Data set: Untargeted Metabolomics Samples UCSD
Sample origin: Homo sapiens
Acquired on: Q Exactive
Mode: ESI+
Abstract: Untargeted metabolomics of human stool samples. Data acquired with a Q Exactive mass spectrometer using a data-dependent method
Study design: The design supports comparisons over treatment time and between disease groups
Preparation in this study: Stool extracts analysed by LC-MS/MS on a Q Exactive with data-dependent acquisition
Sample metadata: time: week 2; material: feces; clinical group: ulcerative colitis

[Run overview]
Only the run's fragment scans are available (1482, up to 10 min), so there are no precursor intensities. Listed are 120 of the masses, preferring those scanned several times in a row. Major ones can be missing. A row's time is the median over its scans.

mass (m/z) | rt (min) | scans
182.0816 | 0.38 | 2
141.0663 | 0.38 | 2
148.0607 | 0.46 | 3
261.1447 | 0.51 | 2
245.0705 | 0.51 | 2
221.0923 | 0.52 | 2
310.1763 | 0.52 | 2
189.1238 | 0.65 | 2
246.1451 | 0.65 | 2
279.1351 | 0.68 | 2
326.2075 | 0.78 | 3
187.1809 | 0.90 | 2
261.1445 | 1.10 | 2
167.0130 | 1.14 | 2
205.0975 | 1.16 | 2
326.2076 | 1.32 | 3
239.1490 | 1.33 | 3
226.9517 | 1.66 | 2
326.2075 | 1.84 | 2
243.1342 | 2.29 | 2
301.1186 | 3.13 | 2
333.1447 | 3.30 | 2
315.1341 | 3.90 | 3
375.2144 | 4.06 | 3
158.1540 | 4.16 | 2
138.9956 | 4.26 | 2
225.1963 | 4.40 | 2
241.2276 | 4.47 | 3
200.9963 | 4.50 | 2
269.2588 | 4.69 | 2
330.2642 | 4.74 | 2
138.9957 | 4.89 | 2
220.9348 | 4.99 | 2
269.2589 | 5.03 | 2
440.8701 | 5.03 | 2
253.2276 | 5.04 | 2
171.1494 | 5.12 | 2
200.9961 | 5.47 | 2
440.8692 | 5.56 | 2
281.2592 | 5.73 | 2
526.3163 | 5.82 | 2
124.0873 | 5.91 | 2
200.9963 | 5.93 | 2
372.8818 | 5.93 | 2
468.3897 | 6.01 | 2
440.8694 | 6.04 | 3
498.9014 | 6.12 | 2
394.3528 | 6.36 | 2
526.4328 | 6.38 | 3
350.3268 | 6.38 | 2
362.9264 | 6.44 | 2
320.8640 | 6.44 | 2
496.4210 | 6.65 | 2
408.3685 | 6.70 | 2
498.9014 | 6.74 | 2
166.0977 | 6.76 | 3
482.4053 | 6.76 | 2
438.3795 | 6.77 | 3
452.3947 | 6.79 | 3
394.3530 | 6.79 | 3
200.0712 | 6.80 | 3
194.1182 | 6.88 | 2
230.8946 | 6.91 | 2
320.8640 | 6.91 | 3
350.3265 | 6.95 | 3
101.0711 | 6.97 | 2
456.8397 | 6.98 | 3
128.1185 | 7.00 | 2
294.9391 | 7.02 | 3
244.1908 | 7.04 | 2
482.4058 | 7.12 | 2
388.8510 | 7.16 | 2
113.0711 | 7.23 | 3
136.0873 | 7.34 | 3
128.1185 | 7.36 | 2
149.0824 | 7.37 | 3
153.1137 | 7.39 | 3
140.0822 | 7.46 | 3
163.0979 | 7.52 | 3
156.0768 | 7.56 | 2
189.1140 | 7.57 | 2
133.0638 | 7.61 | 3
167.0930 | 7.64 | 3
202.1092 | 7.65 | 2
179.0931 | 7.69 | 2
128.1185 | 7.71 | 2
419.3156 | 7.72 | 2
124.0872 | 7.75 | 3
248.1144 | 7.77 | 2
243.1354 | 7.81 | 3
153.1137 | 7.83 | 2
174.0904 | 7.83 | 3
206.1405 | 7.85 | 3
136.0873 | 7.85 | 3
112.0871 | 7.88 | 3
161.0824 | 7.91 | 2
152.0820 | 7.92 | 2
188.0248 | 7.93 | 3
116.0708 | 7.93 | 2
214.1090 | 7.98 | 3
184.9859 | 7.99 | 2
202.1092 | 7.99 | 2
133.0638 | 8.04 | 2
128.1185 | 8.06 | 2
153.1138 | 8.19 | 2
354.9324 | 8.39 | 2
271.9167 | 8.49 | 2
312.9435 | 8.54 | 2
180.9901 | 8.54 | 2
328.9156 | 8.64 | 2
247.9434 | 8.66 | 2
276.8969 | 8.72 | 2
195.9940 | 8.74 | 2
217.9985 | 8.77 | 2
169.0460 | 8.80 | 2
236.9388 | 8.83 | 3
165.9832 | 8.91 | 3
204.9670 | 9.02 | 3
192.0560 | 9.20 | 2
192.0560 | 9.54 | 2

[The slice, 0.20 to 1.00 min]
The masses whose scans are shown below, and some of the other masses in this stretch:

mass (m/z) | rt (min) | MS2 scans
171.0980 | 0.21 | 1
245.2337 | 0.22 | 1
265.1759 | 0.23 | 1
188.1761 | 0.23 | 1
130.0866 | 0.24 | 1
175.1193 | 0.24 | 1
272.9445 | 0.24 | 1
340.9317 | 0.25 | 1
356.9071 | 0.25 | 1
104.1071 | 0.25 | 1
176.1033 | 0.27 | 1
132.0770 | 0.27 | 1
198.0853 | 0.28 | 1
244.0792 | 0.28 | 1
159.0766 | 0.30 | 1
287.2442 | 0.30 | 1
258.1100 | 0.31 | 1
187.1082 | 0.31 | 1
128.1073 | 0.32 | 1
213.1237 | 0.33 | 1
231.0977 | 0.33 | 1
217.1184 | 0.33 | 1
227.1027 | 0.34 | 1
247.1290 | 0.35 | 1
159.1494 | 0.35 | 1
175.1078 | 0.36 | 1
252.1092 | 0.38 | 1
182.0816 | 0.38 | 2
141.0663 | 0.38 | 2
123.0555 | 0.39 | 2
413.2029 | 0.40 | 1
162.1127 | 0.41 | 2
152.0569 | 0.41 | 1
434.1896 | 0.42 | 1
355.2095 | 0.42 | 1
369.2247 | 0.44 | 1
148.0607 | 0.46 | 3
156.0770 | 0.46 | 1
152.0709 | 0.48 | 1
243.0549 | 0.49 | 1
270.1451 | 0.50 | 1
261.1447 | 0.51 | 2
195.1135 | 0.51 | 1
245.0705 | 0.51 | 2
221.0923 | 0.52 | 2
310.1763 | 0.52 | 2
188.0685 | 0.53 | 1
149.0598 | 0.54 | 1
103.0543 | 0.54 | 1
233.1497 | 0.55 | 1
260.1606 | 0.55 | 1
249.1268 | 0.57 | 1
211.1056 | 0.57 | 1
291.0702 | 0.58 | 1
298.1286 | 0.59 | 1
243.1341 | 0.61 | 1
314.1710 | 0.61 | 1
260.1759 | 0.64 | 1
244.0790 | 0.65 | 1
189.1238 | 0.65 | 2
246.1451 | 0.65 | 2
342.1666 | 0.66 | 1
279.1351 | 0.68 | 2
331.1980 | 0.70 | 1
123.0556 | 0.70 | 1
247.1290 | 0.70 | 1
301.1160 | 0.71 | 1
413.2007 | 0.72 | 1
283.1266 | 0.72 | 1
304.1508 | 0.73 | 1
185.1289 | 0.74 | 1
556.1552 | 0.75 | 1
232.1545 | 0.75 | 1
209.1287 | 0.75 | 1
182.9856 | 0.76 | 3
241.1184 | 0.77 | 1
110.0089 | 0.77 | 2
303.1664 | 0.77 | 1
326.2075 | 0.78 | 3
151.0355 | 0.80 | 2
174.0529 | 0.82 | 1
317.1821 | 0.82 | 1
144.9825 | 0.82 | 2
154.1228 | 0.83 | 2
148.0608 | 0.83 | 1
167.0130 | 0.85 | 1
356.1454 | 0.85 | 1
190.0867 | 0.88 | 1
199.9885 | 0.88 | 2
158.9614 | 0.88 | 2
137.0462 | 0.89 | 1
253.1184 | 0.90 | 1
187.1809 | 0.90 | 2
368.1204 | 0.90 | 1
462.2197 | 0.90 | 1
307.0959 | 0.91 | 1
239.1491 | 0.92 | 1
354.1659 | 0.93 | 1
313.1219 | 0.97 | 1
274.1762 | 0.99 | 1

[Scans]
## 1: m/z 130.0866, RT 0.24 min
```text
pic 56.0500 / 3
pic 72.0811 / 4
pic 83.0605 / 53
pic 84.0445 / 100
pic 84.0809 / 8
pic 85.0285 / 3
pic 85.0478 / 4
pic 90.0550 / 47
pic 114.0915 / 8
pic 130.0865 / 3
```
C6H12NO2+; most likely C6H11NO2 as [M+H]+. No structure assigned. Confidence 0.97. Class: Carboxylic acids and derivatives.
Ranked candidates for C6H11NO2 [M+H]+: Pipecolic acid, O=C(O)C1CCCCN1: 0.35 | 2-(prop-1-en-2-ylamino)propanoic acid, C=C(C)NC(C)C(=O)O: 0.07 | none of these: 0.58

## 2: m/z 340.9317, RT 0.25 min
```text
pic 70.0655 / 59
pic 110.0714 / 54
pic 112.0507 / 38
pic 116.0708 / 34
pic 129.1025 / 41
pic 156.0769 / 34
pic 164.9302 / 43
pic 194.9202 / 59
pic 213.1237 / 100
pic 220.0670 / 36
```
Low-mass fragments fit 129.1025 C6H13N2O+, 116.0708 C5H10NO2+, 112.0507 C4H6N3O+, 110.0714 C5H8N3+, 70.0655 C4H8N+. Commonly read as 110.0714 (histidine immonium), 70.0655 (proline immonium), though other structures fit. Formula: undetermined. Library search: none.

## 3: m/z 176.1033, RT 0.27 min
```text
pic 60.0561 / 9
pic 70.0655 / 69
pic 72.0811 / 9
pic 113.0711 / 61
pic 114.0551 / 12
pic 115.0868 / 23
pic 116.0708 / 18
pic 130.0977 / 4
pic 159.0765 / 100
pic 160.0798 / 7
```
C6H13N3O3, seen as [M+H]+. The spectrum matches Citrulline, C(=O)(O)C(N)CCCNC(N)=O (MSI level 2). Compound class: Organic acids and derivatives / Carboxylic acids and derivatives.

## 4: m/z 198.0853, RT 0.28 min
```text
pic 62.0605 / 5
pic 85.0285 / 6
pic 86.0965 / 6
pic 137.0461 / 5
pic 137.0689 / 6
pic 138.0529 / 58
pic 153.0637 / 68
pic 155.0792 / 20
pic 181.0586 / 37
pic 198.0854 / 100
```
Comes out with scan 3, and together they fit one molecule, C6H13N3O3, as [M+H]+ there and [M+Na]+ here. The precursor loses CH3NO (formamide (or NH3 + CO)) to 153.0637. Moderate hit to Citrulline, NC(=O)NCCCC(N)C(=O)O; C6H13N3O3 as [M+Na]+. The formula is firmer than the structure. Compound class: Organic acids and derivatives / Carboxylic acids and derivatives.

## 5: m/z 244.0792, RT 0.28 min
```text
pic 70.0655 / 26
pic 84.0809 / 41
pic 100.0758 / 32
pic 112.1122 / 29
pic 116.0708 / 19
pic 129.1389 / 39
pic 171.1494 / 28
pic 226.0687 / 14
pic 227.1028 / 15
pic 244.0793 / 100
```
Losses from the precursor: H2O to 226.0687. C8H15NNaO6+; most likely C8H15NO6 as [M+Na]+. No structure assigned. This scan alone may not settle the call. Confidence 0.82.
Ranked candidates for C8H15NO6 [M+Na]+: N-acetylglucosamine, CC(=O)NC1C(O)OC(CO)C(O)C1O: 0.20 | CN(C=O)C1C(O)OC(CO)C(O)C1O: 0.11 | N-Acetyl-D-Mannosamine, CC(=O)NC(C=O)C(O)C(O)C(O)CO: 0.07 | none of these: 0.62

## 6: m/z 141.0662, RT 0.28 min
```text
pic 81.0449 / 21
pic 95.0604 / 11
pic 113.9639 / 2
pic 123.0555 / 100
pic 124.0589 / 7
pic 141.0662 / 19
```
Losses from the precursor: H2O to 123.0555, CH2O2 to 95.0604, C2H4O2 to 81.0449. [M+H]+ of C6H8N2O2; best candidate, uncertain: imidazole propionate, O=C(O)CCc1c[nH]cn1. Confidence 0.53. Class: Azoles.
Ranked candidates for C6H8N2O2 [M+H]+: imidazole propionate, O=C(O)CCc1c[nH]cn1: 0.53 | 2-(1,2-dihydropyrazin-2-yl)acetic acid, O=C(O)CC1C=NC=CN1: 0.05 | none of these: 0.42

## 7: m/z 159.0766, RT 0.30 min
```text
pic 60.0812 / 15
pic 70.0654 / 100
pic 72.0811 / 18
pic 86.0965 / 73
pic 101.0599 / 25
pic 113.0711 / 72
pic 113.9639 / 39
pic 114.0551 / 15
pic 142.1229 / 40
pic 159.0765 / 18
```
Comes out with scan 3, and the two masses fit one molecule, C6H13N3O3, as [M+H]+ there and [M+H-NH3]+ here. The ion is then C6H11N2O3+.

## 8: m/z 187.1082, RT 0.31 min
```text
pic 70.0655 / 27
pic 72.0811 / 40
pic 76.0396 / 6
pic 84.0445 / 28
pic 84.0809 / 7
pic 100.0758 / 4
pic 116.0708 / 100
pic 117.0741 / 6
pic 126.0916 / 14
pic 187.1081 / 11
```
Assigned ions: 126.0916 C7H12NO+, 116.0708 C5H10NO2+, 84.0809 C5H10N+, 84.0445 C4H6NO+, 72.0811 C4H10N+, 70.0655 C4H8N+. C8H15N2O3+; most likely C8H14N2O3 as [M+H]+. No structure assigned. Confidence 0.95. Class: Carboxylic acids and derivatives.
Ranked candidates for C8H14N2O3 [M+H]+: Alanyl-proline, CC(N)C(=O)N1CCCC1C(=O)O: 0.47 | 1-[2-(methylamino)acetyl]pyrrolidine-2-carboxylic acid, CNCC(=O)N1CCCC1C(=O)O: 0.04 | none of these: 0.49

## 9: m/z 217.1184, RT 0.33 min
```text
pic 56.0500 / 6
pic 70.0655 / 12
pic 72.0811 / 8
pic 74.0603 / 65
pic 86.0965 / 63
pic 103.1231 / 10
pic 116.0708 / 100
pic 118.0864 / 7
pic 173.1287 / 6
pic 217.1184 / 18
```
C9H17N2O4+; most likely C9H16N2O4 as [M+H]+. No structure assigned. Confidence 0.94. Class: Carboxylic acids and derivatives.
Ranked candidates for C9H16N2O4 [M+H]+: H-thr-pro-oh, CC(O)C(N)C(=O)N1CCCC1C(=O)O: 0.38 | none of these: 0.62

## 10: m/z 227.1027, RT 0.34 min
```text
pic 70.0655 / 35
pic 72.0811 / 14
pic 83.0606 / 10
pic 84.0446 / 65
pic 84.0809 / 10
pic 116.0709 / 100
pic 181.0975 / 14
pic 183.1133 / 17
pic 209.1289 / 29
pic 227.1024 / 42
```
Peaks explained: 116.0709 C5H10NO2+, 84.0446 C4H6NO+. Composition C10H15N2O4+; not identified further. Confidence 1.00. Class: Carboxylic acids and derivatives.

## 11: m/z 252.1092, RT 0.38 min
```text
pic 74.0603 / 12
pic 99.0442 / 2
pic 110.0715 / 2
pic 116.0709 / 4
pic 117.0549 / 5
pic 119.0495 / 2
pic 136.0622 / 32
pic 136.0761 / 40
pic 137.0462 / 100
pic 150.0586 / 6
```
[M+H]+ of C10H13N5O3; best candidate, uncertain: Deoxyadenosine, Nc1ncnc2c1ncn2C1CC(O)C(CO)O1. Confidence 0.64. Class: Purine nucleosides.
Ranked candidates for C10H13N5O3 [M+H]+: Deoxyadenosine, Nc1ncnc2c1ncn2C1CC(O)C(CO)O1: 0.64 | none of these: 0.36

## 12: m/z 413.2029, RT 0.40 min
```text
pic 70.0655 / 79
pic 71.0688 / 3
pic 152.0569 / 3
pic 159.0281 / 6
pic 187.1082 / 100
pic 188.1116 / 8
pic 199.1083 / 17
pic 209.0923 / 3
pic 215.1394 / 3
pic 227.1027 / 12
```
C18H29N4O7+; most likely C18H28N4O7 as [M+H]+. No structure assigned. Confidence 0.98. Class: Polypeptides.
Ranked candidates for C18H28N4O7 [M+H]+: CC(NC(=O)C1CCCN1C(=O)C(CCC(=O)O)NC(=O)C1CCCN1)C(=O)O (in silico): 0.20 | none of these: 0.80

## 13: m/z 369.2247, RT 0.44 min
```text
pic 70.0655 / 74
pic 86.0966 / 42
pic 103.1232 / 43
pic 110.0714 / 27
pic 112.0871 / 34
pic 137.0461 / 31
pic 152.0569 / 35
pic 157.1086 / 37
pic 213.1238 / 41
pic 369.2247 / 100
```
Fragment formulas: 213.1238 C10H17N2O3+, 103.1232 C5H15N2+, 86.0966 C5H12N+, 70.0655 C4H8N+. Ion formula probably C16H29N6O4+. Confidence 0.80.
Ranked candidates for C16H28N6O4 [M+H]+: H-arg-pro-pro-oh sulfate salt, NC(N)=NCCCC(N)C(=O)N1CCCC1C(=O)N1CCCC1C(=O)O: 0.40 | Pro-Arg-Pro, N=C(N)NCCCC(NC(=O)C1CCCN1)C(=O)N1CCCC1C(=O)O: 0.15 | Pro-Pro-Arg, NC(N)=NCCCC(NC(=O)C1CCCN1C(=O)C1CCCN1)C(=O)O: 0.11 | none of these: 0.34

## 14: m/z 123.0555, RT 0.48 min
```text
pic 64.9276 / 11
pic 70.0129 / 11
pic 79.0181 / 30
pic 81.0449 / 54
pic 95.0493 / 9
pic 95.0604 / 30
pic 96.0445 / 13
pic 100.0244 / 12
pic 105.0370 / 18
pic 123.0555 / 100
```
Losses from the precursor: HCN to 96.0445, CO to 95.0604, C2H2O to 81.0449. Peaks explained: 96.0445 C5H6NO+, 95.0604 C5H7N2+, 81.0449 C4H5N2+, 79.0181 C5H3O+. C6H7N2O+; most likely C6H6N2O as [M+H]+. No structure assigned. Confidence 0.80.
Ranked candidates: 2-Acetylpyrazine, CC(=O)c1cnccn1 as [M+H]+: 0.38 | imidazole propionate, O=C(O)CCc1c[nH]cn1 as [M+H-H2O]+: 0.07 | none of these: 0.55

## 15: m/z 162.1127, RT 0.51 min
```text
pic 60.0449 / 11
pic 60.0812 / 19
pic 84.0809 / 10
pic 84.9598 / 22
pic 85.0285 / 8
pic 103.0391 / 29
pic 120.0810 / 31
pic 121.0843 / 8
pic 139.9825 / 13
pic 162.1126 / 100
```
Losses from the precursor: C3H9N to 103.0391. Ion formula probably C7H16NO3+. Confidence 0.90.

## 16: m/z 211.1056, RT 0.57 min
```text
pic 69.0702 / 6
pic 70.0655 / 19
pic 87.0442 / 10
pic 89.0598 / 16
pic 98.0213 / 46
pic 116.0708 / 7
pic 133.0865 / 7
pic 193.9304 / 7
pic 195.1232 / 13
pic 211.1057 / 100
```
Assigned ions: 98.0213 C2H5NNaO2+, 70.0655 C4H8N+. C8H16N2NaO3+; most likely C8H16N2O3 as [M+Na]+. No structure assigned. Confidence 0.93. Class: Carboxylic acids and derivatives.

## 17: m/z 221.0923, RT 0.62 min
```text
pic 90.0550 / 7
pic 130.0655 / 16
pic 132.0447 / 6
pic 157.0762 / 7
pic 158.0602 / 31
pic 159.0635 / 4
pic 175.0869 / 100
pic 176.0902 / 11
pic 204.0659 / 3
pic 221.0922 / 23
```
Losses from the precursor: CH2O2 to 175.0869. [M+H]+ of C11H12N2O3; best candidate, uncertain: Oxindolylalanine, NC(CC1C(=O)Nc2ccccc21)C(=O)O. Confidence 0.64. Class: Indoles and derivatives.
Ranked candidates for C11H12N2O3 [M+H]+: Oxindolylalanine, NC(CC1C(=O)Nc2ccccc21)C(=O)O: 0.64 | O=C(O)C1CC2c3ccccc3NOC2N1: 0.04 | 2-(3-amino-2-oxo-3,4-dihydro-1H-quinolin-4-yl)acetic acid, NC1C(=O)Nc2ccccc2C1CC(=O)O: 0.04 | O=C(O)C1CC2(O)c3ccccc3NC2N1: 0.03 | none of these: 0.25

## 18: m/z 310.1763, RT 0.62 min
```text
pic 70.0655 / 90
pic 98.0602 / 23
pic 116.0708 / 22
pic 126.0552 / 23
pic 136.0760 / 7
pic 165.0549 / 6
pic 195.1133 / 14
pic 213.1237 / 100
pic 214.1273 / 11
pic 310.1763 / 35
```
Likely Pro-Pro-Pro, O=C(O)C1CCCN1C(=O)C1CCCN1C(=O)C1CCCN1 or a close isomer (C15H23N3O4, [M+H]+). Confidence 0.78. Class: Polypeptides.

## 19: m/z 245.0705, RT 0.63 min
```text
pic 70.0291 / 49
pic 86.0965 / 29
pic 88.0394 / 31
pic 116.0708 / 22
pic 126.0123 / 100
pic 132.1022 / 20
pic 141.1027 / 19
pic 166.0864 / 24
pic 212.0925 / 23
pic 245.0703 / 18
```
Low-mass fragments fit 141.1027 C7H13N2O+, 116.0708 C5H10NO2+, 88.0394 C3H6NO2+, 86.0965 C5H12N+, 70.0291 C3H4NO+. Commonly read as 86.0965 (leucine or isoleucine immonium), though other structures fit. Candidate ion formulas, none certain: C8H13N4O3S+, score 0.39. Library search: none.

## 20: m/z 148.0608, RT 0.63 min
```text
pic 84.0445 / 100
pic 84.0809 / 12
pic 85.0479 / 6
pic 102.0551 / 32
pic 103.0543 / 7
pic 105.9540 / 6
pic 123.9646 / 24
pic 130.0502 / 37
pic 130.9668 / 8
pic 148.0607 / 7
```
Losses from the precursor: H2O to 130.0502, CH2O2 to 102.0551, CH2O2 + H2O to 84.0445. [M+H]+ of C5H9NO4, probably glutamic acid, NC(CCC(=O)O)C(=O)O. This scan alone may not settle the call. Confidence 0.74.
Ranked candidates for C5H9NO4 [M+H]+: glutamic acid, NC(CCC(=O)O)C(=O)O: 0.74 | none of these: 0.26

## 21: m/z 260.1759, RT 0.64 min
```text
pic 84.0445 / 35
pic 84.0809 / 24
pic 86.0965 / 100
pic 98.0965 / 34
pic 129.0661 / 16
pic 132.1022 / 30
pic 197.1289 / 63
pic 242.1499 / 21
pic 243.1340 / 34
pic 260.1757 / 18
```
Assigned product ions: 98.0965 C6H12N+, 86.0965 C5H12N+, 84.0809 C5H10N+, 84.0445 C4H6NO+. Ion formula probably C15H22N3O+. Confidence 0.53.
Ranked candidates for C15H21N3O [M+H]+: Primaquine, COc1cc(NC(C)CCCN)c2ncccc2c1: 0.12 | NCCCCCNCC(=O)c1c[nH]c2ccccc12 (in silico): 0.05 | none of these: 0.83

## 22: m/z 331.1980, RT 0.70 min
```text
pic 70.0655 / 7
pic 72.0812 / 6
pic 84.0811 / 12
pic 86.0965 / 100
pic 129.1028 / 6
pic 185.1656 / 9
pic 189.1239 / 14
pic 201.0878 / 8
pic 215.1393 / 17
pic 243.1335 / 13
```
C14H27N4O5+; most likely C14H26N4O5 as [M+H]+. No structure assigned. Confidence 0.96.

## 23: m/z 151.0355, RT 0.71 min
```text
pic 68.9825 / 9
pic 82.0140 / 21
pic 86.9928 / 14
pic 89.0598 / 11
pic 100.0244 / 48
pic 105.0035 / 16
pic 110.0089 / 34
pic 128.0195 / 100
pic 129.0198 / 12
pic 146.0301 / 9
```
Probably not a sample metabolite as such: magnesium adduct ion, MgC5H7N2O2+. Confidence 0.79.

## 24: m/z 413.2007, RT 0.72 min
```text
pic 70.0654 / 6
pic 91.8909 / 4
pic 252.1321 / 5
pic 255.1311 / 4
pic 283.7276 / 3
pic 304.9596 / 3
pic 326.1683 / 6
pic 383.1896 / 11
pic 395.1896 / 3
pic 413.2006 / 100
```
Losses from the precursor: H2O to 395.1896, CH2O to 383.1896. Peaks explained: 383.1896 C15H28N4NaO6+, 326.1683 C13H25N3NaO5+, 70.0654 C4H8N+. Ion formula probably C16H30N4NaO7+. Confidence 0.86.

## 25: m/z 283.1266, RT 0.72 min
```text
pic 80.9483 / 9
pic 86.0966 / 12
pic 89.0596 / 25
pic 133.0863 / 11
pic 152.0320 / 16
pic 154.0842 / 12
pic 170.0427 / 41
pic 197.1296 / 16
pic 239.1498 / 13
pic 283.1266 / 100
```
C11H20N2NaO5+; most likely C11H20N2O5 as [M+Na]+. No structure assigned. Confidence 0.94. Class: Carboxylic acids and derivatives.

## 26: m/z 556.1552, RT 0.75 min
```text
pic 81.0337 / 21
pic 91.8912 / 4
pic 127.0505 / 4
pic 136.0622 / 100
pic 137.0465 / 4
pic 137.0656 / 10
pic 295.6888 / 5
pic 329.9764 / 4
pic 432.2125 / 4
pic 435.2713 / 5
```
C20H27N7O10P+; most likely C20H26N7O10P as [M+H]+. No structure assigned. Confidence 0.94.
Ranked candidates for C20H26N7O10P [M+H]+: Cc1cn(C2CC(OP(=O)(O)OCC3OC(n4cnc5c(N)ncnc54)CC3O)C(CO)O2)c(=O)[nH]c1=O: 0.47 | Cc1cn(C2CC(O)C(COP(=O)(O)OC3CC(n4cnc5c(N)ncnc54)OC3CO)O2)c(=O)[nH]c1=O: 0.10 | Cc1cn(C2CC(OP(=O)(O)OC3CC(n4cnc5c(N)ncnc54)OC3CO)C(CO)O2)c(=O)[nH]c1=O (in silico): 0.03 | none of these: 0.40

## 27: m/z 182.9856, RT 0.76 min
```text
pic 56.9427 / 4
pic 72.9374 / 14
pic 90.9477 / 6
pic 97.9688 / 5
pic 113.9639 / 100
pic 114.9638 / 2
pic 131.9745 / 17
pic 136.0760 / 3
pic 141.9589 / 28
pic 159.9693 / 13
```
Reads as inorganic or metal-containing ion. Confidence 0.80.

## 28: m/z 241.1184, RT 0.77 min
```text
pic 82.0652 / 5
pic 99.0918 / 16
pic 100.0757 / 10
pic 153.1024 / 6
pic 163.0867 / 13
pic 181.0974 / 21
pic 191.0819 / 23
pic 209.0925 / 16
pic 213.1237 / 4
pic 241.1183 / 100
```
Composition C11H17N2O4+; not identified further. Confidence 0.99.

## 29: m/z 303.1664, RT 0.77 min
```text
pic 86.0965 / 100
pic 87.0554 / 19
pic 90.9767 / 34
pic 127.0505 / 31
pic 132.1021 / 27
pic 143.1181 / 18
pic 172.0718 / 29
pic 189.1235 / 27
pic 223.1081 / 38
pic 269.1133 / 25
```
C12H23N4O5+; most likely C12H22N4O5 as [M+H]+. No structure assigned. Confidence 0.95.
Ranked candidates for C12H22N4O5 [M+H]+: Asn-Gly-Ile, CCC(C)C(NC(=O)CNC(=O)C(N)CC(N)=O)C(=O)O: 0.11 | Asn-Gly-Leu, CC(C)CC(NC(=O)CNC(=O)C(N)CC(N)=O)C(=O)O: 0.06 | none of these: 0.83

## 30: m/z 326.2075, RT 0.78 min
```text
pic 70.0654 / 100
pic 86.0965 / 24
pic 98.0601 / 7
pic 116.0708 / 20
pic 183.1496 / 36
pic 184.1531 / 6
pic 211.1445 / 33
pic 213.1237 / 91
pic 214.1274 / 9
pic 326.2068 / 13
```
Tentatively Ile-Pro-Pro, CCC(C)C(N)C(=O)N1CCCC1C(=O)N1CCCC1C(=O)O or a related isomer (C16H27N3O4, [M+H]+). Confidence 0.56. Class: Polypeptides.

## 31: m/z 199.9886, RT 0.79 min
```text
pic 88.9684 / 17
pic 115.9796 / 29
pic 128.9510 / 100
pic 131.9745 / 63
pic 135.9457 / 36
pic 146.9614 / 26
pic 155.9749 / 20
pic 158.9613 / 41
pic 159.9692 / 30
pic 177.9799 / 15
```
Reads as inorganic or metal-containing ion. Confidence 0.80.

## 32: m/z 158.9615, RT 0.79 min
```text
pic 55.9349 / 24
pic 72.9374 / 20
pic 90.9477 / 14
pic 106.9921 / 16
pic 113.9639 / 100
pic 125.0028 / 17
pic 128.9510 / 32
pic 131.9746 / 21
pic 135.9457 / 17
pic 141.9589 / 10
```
Reads as salt cluster ion. Confidence 0.80.

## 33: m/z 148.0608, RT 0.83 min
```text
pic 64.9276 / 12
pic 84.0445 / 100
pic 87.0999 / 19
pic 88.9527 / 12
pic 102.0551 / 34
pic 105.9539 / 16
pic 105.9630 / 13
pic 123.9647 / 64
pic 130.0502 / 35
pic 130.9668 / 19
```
Losses from the precursor: H2O to 130.0502, CH2O2 to 102.0551, CH2O2 + H2O to 84.0445. [M+H]+ of C5H9NO4, probably glutamic acid, NC(CCC(=O)O)C(=O)O.

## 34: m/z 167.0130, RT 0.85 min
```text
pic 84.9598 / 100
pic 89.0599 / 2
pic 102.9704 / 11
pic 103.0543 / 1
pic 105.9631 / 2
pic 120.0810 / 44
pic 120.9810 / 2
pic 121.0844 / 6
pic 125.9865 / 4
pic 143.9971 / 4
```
Probably not a sample metabolite as such: calcium adduct ion, CaC5H7N2O2+. Confidence 0.86.

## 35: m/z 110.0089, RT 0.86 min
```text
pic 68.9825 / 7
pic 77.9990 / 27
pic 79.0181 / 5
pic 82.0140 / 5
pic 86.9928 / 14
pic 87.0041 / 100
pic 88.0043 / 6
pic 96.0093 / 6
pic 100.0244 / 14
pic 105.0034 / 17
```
Probably not a sample metabolite as such: magnesium adduct ion, MgC3H4NO2+. Confidence 0.94.

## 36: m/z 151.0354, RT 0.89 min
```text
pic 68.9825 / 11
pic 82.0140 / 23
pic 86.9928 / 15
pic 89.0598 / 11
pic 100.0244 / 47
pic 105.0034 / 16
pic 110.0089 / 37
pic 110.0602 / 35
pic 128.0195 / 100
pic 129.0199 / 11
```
Probably not a sample metabolite as such: magnesium adduct ion, MgC5H7N2O2+. This scan alone may not settle the call. Confidence 0.77.

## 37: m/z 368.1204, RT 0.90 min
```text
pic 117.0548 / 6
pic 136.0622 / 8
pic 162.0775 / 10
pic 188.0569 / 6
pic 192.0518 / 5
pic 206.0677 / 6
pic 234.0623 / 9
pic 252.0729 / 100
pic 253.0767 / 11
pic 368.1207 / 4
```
Fragments: 252.0729 C9H10N5O4+, 234.0623 C9H8N5O3+, 162.0775 C7H8N5+, 136.0622 C5H6N5+. C14H18N5O7+; most likely C14H17N5O7 as [M+H]+. No structure assigned. Confidence 1.00. Class: Purine nucleosides.
Ranked candidates for C14H17N5O7 [M+H]+: O=C(O)CC(Nc1ncnc2c1ncn2C1CC(O)C(CO)O1)C(=O)O (in silico): 0.21 | none of these: 0.79

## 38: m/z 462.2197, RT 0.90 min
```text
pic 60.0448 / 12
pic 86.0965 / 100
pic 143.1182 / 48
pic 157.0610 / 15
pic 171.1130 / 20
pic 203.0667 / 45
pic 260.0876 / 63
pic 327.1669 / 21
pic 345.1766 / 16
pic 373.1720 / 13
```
C18H32N5O9+; most likely C18H31N5O9 as [M+H]+. No structure assigned. Confidence 0.98. Class: Polypeptides.

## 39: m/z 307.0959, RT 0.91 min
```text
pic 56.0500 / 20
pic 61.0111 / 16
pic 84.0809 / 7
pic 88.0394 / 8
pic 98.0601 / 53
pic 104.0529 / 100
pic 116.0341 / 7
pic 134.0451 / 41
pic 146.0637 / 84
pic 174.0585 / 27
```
Fragment formulas: 146.0637 C6H12NOS+, 104.0529 C4H10NS+. C11H19N2O6S+; most likely C11H18N2O6S as [M+H]+. No structure assigned. Confidence 0.98. Class: Carboxylic acids and derivatives.
Ranked candidates for C11H18N2O6S [M+H]+: CSCCC(NC(C)=O)C(=O)NC(CC(=O)O)C(=O)O (in silico): 0.23 | none of these: 0.77

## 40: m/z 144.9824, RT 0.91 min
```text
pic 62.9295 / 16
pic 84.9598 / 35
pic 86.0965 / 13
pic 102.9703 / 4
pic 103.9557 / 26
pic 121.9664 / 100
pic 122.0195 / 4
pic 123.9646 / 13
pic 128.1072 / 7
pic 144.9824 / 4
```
Reads as inorganic or metal-containing ion. Confidence 0.80.

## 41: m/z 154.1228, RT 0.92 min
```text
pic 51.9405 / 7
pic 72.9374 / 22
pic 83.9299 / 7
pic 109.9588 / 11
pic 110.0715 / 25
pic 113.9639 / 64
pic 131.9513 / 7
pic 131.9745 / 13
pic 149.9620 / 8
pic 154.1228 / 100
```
Reads as inorganic or metal-containing ion. Confidence 0.80.

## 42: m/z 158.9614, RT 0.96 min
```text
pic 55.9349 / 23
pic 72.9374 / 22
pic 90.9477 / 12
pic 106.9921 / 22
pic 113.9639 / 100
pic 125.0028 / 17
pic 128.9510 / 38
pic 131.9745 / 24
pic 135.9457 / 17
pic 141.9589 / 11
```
Reads as salt cluster ion. Confidence 0.80.

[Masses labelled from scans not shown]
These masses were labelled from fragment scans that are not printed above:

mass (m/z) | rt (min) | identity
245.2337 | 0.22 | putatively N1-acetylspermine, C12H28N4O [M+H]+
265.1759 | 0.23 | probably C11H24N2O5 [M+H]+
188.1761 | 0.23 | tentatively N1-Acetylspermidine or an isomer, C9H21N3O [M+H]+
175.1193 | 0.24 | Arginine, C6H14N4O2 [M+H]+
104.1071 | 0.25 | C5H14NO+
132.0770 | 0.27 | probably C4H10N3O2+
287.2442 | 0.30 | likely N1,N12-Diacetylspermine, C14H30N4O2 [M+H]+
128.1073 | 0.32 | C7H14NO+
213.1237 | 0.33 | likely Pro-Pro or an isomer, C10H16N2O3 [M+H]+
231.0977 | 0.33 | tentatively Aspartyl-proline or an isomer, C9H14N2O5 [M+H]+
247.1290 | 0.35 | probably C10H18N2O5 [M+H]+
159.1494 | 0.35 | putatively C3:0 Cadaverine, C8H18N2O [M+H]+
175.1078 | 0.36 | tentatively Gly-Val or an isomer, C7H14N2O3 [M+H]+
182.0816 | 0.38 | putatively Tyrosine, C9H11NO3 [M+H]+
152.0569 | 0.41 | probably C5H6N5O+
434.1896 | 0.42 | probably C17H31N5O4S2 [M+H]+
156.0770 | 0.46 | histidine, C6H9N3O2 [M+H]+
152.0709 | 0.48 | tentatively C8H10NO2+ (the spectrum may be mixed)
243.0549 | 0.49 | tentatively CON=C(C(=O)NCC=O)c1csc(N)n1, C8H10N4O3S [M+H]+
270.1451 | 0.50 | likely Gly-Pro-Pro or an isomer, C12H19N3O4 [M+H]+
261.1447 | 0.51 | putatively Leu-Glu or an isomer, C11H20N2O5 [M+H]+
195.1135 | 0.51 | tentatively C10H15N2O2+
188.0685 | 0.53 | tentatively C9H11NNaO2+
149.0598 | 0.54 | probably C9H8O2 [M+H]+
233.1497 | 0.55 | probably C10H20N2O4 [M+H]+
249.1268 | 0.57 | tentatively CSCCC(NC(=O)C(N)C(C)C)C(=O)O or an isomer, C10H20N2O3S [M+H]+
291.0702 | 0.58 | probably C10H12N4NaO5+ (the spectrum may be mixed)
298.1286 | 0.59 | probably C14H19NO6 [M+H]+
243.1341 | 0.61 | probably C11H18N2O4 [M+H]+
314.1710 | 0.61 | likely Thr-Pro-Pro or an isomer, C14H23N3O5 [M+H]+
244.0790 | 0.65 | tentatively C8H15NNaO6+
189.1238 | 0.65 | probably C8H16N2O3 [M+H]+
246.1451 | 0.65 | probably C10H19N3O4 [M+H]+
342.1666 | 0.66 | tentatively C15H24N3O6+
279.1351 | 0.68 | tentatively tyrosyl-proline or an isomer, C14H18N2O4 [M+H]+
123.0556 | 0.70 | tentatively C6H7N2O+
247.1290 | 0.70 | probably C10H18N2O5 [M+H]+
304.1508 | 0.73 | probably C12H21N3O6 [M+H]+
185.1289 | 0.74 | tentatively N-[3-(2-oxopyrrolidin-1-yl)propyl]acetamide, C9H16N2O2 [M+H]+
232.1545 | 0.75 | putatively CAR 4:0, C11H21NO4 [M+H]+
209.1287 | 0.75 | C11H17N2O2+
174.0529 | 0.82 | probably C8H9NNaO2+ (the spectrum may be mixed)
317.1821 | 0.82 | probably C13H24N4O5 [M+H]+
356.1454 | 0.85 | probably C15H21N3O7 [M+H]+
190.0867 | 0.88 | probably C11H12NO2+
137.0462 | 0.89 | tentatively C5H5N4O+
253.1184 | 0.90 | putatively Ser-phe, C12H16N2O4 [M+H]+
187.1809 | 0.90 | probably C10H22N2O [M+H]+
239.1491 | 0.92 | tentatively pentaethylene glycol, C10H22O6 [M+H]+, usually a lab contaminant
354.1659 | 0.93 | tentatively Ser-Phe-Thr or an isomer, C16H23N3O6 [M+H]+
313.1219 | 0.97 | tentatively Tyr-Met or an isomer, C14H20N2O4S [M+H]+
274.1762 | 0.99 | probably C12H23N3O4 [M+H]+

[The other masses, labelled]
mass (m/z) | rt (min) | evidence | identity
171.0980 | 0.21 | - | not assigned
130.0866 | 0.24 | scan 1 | probably C6H11NO2 [M+H]+
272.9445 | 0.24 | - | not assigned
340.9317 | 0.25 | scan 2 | not assigned
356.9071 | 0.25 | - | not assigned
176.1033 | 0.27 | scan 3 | putatively Citrulline, C6H13N3O3 [M+H]+
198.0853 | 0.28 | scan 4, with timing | probably [M+Na]+ of the molecule that gives 176.1033 (putatively Citrulline)
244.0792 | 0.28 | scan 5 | probably C8H15NO6 [M+Na]+
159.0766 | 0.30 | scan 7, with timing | probably [M+H-NH3]+ of the molecule that gives 176.1033 (putatively Citrulline)
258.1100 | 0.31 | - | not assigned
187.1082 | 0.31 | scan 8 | probably C8H14N2O3 [M+H]+
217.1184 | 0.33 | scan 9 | probably C9H16N2O4 [M+H]+
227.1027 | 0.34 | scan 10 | C10H15N2O4+
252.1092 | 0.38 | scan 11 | tentatively Deoxyadenosine, C10H13N5O3 [M+H]+
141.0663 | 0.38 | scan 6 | tentatively imidazole propionate, C6H8N2O2 [M+H]+
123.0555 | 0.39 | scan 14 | probably C6H6N2O [M+H]+
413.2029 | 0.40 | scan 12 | probably C18H28N4O7 [M+H]+
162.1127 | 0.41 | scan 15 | tentatively C7H16NO3+
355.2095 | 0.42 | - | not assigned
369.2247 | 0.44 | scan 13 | tentatively C16H29N6O4+
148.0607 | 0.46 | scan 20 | likely glutamic acid, C5H9NO4 [M+H]+
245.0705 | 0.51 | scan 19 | not assigned
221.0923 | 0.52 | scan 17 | tentatively Oxindolylalanine, C11H12N2O3 [M+H]+
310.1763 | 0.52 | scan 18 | likely Pro-Pro-Pro or an isomer, C15H23N3O4 [M+H]+
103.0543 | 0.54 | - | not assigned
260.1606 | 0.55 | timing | probably [M+NH4]+ of the molecule that gives 243.1341 (C11H18N2O4)
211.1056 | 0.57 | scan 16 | probably C8H16N2O3 [M+Na]+
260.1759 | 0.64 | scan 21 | tentatively C15H22N3O+
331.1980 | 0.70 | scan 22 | probably C14H26N4O5 [M+H]+
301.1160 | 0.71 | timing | probably [M+Na]+ of the molecule that gives 279.1351 (tentatively tyrosyl-proline or an isomer)
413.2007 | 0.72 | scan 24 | tentatively C16H30N4NaO7+
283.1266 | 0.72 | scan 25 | probably C11H20N2O5 [M+Na]+
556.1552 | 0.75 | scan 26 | probably C20H26N7O10P [M+H]+
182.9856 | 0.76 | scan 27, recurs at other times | probably an inorganic or metal-containing ion (perhaps background, or a peak's tail)
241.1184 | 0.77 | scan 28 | C11H17N2O4+
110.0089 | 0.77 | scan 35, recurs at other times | probably a magnesium adduct ion (perhaps background, or a peak's tail)
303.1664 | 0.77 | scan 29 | probably C12H22N4O5 [M+H]+
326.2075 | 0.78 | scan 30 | tentatively Ile-Pro-Pro or an isomer, C16H27N3O4 [M+H]+
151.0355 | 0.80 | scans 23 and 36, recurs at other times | probably a magnesium adduct ion (perhaps background, or a peak's tail)
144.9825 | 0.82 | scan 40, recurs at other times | probably an inorganic or metal-containing ion (perhaps background, or a peak's tail)
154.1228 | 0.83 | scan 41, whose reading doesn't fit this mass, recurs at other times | not assigned (perhaps background, or a peak's tail)
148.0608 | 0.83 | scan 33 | likely glutamic acid, C5H9NO4 [M+H]+
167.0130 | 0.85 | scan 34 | probably a calcium adduct ion
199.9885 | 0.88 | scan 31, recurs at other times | probably an inorganic or metal-containing ion (perhaps background, or a peak's tail)
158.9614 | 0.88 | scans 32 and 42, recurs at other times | probably a salt cluster ion (perhaps background, or a peak's tail)
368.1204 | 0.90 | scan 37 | probably C14H17N5O7 [M+H]+
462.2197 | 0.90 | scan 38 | probably C18H31N5O9 [M+H]+
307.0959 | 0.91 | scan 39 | probably C11H18N2O6S [M+H]+

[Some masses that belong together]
- At 0.27 min, 3 masses probably come from one molecule, putatively Citrulline (C6H13N3O3): 176.1033 [M+H]+, 198.0853 [M+Na]+ and 159.0766 [M+H-NH3]+.
- At 0.61 min, 2 masses probably come from one molecule, C11H18N2O4: 243.1341 [M+H]+ and 260.1606 [M+NH4]+.
- At 0.68 min, 2 masses probably come from one molecule, tentatively tyrosyl-proline or an isomer (C14H18N2O4): 279.1351 [M+H]+ and 301.1160 [M+Na]+.